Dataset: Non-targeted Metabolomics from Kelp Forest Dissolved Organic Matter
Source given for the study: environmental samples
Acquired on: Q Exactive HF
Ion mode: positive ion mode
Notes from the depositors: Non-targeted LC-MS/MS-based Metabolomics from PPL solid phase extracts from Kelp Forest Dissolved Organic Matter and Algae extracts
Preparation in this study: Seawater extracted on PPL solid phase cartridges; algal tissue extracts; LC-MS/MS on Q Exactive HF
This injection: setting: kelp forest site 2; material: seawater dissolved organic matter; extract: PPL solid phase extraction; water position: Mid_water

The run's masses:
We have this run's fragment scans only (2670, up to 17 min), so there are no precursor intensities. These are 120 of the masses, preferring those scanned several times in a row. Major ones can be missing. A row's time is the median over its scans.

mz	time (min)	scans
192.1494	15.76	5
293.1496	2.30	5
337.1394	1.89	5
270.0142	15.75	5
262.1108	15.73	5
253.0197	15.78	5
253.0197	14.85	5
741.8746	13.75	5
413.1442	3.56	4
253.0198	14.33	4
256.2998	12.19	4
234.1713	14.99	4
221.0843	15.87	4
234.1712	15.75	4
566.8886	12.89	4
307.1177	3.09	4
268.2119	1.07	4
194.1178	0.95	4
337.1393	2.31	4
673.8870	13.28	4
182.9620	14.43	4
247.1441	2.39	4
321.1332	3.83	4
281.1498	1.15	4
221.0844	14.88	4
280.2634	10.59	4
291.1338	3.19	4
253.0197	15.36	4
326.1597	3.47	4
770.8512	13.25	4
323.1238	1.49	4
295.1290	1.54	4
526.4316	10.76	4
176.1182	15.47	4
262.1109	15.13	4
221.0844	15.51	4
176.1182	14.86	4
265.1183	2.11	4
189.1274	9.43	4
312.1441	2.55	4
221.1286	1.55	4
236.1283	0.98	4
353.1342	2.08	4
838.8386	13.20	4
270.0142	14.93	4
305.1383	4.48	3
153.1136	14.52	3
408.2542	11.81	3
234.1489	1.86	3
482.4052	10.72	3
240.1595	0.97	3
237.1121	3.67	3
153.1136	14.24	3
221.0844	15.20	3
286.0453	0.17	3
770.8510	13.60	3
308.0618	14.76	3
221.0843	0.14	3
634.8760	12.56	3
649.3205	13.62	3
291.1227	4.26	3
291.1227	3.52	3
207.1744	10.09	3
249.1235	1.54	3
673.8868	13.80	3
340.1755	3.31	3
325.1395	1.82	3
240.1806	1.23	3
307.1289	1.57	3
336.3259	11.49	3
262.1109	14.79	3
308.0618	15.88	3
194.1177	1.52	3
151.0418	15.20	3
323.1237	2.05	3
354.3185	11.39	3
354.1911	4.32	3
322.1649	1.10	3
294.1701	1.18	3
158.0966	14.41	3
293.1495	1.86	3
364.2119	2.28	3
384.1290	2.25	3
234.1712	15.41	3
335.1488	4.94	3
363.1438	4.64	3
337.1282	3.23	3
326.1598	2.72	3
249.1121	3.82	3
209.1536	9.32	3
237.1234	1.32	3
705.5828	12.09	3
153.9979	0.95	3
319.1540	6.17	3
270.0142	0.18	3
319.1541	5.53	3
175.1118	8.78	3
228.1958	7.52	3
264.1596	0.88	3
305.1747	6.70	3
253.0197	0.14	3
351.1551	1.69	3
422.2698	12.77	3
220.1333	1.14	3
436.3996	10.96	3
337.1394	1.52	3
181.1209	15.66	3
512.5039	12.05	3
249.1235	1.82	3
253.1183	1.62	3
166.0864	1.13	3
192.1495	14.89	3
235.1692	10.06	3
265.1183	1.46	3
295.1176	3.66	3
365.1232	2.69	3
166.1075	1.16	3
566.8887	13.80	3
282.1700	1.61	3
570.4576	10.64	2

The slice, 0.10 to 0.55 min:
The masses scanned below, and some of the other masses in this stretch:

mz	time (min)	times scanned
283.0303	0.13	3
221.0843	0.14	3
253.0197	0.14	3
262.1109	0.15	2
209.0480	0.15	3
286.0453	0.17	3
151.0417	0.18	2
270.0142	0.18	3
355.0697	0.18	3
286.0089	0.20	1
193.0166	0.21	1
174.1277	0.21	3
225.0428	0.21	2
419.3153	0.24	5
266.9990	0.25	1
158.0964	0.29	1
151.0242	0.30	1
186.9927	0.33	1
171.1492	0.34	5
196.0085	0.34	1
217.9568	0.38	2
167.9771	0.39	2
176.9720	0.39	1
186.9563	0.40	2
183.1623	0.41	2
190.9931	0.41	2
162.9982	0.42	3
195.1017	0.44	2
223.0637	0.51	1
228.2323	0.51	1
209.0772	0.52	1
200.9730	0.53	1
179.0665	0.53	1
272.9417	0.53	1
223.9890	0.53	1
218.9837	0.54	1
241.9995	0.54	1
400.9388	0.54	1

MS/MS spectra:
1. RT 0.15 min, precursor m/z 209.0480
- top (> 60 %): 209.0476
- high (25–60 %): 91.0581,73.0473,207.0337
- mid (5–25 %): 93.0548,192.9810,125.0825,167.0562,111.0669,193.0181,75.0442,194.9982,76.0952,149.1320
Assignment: Reads as metal adduct ion. Estimated probability 0.97.

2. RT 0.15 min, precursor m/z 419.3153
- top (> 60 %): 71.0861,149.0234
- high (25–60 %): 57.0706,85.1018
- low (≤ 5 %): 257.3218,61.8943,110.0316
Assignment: Ion C26H43O4+, likely [M+H]+ of C26H42O4; structure open. Estimated probability 0.98.
Fragment ions:
  m/z 57.0706 C4H9+
  m/z 71.0861 C5H11+
  m/z 85.1018 C6H13+
  m/z 149.0234 C8H5O3+

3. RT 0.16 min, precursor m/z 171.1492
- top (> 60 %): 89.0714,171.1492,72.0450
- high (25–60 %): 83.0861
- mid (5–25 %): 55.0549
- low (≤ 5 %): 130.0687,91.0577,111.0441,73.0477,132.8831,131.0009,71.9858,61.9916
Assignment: Ion C9H19N2O+, likely [M+H]+ of C9H18N2O; structure open. Estimated probability 0.90.
Fragment ions:
  m/z 55.0549 C4H7+
  m/z 72.0450 C3H6NO+
  m/z 83.0861 C6H11+
  m/z 89.0714 C3H9N2O+
  m/z 171.1492 precursor
Possible structures for C9H18N2O [M+H]+ (probability):
  3-Cyclohexyl-1,1-dimethylurea, CN(C)C(=O)NC1CCCCC1, p=14%
  other, p=86%

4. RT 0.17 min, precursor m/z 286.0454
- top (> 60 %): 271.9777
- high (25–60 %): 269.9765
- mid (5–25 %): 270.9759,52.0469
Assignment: Reads as inorganic or metal-containing ion. This scan alone may not settle the call. Estimated probability 0.78.

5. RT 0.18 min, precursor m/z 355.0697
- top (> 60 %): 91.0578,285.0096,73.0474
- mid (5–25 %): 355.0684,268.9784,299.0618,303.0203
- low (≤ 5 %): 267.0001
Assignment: Reads as siloxane background ion. Estimated probability 0.95.

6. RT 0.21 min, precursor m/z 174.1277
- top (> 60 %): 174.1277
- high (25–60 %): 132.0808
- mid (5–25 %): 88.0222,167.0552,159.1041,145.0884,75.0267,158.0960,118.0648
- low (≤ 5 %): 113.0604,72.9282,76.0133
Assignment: Likely 2,2,4-Trimethyl-1,2-dihydroquinoline, CC1=CC(C)(C)Nc2ccccc21 (C12H15N, [M+H]+). This scan alone may not settle the call. Estimated probability 0.76.
Fragment ions:
  m/z 118.0648 C8H8N+
  m/z 132.0808 C9H10N+
  m/z 145.0884 C10H11N+•
  m/z 158.0960 C11H12N+
  m/z 159.1041 C11H13N+•
  m/z 174.1277 precursor
Possible structures for C12H15N [M+H]+ (probability):
  2,2,4-Trimethyl-1,2-dihydroquinoline, CC1=CC(C)(C)Nc2ccccc21, p=76%
  other, p=24%

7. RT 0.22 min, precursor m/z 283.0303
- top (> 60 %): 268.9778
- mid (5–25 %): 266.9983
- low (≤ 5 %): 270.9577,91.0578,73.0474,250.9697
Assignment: Reads as inorganic or metal-containing ion. Estimated probability 0.80.

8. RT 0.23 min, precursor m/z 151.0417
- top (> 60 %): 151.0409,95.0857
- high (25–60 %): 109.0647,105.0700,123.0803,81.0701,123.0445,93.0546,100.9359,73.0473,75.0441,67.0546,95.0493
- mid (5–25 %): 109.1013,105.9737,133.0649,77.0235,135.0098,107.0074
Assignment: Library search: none. No confident formula. Fragments with one fitting formula: 93.0546 C3H9O3+, 77.0235 C2H5O3+, 75.0441 C3H7O2+.

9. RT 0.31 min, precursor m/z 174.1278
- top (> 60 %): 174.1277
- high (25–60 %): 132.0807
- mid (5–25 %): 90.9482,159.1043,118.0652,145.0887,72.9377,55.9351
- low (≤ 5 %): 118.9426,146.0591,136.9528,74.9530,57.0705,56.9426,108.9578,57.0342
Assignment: Ion C12H16N+, likely [M+H]+ of C12H15N; structure open. Estimated probability 0.96.
Fragment ions:
  m/z 57.0705 C4H9+
  m/z 118.0652 C8H8N+
  m/z 132.0807 C9H10N+
  m/z 145.0887 C10H11N+•
  m/z 159.1043 C11H13N+•
  m/z 174.1277 precursor
Possible structures for C12H15N [M+H]+ (probability):
  2,2,4-Trimethyl-1,2-dihydroquinoline, CC1=CC(C)(C)Nc2ccccc21, p=34%
  other, p=66%

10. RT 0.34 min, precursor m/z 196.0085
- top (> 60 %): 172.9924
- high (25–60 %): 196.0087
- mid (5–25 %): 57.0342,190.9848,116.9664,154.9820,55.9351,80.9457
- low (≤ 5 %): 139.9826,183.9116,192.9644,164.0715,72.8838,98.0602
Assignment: Reads as inorganic or metal-containing ion. Estimated probability 0.80.

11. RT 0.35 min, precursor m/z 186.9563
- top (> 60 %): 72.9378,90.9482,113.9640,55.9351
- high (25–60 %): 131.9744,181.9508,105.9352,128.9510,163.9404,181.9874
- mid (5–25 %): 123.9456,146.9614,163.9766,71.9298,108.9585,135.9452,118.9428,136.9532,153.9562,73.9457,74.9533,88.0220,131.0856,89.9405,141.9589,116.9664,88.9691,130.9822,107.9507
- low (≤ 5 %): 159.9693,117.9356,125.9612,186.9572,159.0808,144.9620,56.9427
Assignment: Reads as inorganic or metal-containing ion. Estimated probability 0.80.

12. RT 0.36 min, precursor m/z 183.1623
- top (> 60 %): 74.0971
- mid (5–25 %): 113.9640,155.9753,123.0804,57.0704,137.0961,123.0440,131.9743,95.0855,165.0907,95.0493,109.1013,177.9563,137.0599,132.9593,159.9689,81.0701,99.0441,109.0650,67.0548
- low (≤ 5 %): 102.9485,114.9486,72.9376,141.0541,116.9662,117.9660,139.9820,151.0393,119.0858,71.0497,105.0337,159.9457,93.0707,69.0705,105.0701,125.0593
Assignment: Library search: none. No confident formula. Fragments with one fitting formula: 109.1013 C8H13+, 74.0971 C4H12N+.

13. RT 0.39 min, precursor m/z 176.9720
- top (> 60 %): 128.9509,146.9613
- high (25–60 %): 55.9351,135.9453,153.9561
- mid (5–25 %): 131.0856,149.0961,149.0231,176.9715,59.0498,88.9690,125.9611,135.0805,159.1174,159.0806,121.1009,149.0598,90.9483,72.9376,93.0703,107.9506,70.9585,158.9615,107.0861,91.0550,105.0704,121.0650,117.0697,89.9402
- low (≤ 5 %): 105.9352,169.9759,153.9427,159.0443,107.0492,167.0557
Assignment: Reads as inorganic or metal-containing ion. Estimated probability 0.80.

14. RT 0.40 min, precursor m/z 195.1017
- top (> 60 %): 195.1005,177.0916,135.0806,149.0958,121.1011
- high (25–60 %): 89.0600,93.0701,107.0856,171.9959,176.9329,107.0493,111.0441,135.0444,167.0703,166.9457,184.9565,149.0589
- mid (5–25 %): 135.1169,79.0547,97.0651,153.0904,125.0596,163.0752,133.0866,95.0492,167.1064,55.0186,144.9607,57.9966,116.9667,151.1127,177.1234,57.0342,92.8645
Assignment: Ion C11H15O3+, likely [M+H]+ of C11H14O3; structure open. Estimated probability 0.84.
Fragment ions:
  m/z 55.0186 C3H3O+
  m/z 57.0342 C3H5O+
  m/z 79.0547 C6H7+
  m/z 93.0701 C7H9+
  m/z 95.0492 C6H7O+
  m/z 97.0651 C6H9O+
  m/z 107.0493 C7H7O+
  m/z 107.0856 C8H11+
  m/z 111.0441 C6H7O2+
  m/z 121.1011 C9H13+
  m/z 125.0596 C7H9O2+
  m/z 135.0444 C8H7O2+
  m/z 135.0806 C9H11O+
  m/z 149.0958 C10H13O+
  m/z 151.1127 C10H15O+
  m/z 163.0752 C10H11O2+
  m/z 167.0703 C9H11O3+
  m/z 167.1064 C10H15O2+
  m/z 177.0916 C11H13O2+
  m/z 195.1005 precursor

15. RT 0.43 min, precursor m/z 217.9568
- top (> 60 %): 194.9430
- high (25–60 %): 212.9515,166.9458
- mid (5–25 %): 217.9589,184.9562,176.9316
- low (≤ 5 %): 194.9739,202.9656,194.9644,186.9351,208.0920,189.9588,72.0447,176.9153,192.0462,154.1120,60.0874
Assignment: Reads as inorganic or metal-containing ion. Estimated probability 0.80.

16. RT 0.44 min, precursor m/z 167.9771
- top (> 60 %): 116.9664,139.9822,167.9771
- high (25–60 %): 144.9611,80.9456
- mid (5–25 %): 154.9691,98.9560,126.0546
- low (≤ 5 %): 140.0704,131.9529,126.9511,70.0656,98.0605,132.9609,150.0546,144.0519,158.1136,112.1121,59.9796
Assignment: Reads as inorganic or metal-containing ion. Estimated probability 0.80.

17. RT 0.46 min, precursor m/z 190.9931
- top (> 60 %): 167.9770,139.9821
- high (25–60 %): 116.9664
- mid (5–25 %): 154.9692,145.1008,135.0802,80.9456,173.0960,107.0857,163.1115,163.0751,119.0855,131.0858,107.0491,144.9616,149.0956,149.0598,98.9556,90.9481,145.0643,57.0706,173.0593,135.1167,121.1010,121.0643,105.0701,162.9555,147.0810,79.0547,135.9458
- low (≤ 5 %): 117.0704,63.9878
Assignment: Reads as inorganic or metal-containing ion. Estimated probability 0.80.

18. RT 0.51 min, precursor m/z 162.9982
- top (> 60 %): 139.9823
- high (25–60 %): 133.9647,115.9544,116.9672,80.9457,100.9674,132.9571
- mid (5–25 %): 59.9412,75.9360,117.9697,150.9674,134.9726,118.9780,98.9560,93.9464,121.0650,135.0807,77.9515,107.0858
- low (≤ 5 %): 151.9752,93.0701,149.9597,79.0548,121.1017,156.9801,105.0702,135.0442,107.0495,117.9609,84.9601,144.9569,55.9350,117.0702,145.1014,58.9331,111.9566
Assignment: Reads as inorganic or metal-containing ion. Estimated probability 0.80.

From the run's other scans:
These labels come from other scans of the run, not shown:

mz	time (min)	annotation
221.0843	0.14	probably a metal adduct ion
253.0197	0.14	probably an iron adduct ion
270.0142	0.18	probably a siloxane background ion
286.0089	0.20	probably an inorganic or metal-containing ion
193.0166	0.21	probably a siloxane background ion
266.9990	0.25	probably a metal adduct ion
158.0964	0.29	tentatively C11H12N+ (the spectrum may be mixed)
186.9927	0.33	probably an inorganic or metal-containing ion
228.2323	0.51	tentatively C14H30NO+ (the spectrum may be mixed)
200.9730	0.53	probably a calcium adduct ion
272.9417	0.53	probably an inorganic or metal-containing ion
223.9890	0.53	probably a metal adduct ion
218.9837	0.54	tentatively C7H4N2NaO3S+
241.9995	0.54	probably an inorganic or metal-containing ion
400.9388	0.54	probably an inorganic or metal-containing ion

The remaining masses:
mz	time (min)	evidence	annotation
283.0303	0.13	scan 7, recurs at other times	probably an inorganic or metal-containing ion (perhaps background, or a peak's tail)
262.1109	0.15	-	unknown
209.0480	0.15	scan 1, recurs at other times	probably a metal adduct ion (perhaps background, or a peak's tail)
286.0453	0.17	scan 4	probably an inorganic or metal-containing ion
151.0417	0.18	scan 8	unknown
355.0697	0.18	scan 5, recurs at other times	probably a siloxane background ion (perhaps background, or a peak's tail)
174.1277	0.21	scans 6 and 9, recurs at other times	likely 2,2,4-Trimethyl-1,2-dihydroquinoline, C12H15N [M+H]+, usually a lab contaminant (perhaps background, or a peak's tail)
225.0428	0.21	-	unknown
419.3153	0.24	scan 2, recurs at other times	probably C26H42O4 [M+H]+ (perhaps background, or a peak's tail)
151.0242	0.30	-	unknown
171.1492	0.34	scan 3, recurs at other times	probably C9H18N2O [M+H]+ (perhaps background, or a peak's tail)
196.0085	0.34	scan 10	probably an inorganic or metal-containing ion
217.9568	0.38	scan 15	probably an inorganic or metal-containing ion
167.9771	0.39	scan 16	probably an inorganic or metal-containing ion
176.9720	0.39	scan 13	probably an inorganic or metal-containing ion
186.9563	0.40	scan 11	probably an inorganic or metal-containing ion
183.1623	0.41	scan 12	unknown
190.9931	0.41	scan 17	probably an inorganic or metal-containing ion
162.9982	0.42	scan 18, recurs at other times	probably an inorganic or metal-containing ion (perhaps background, or a peak's tail)
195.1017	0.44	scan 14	probably C11H14O3 [M+H]+
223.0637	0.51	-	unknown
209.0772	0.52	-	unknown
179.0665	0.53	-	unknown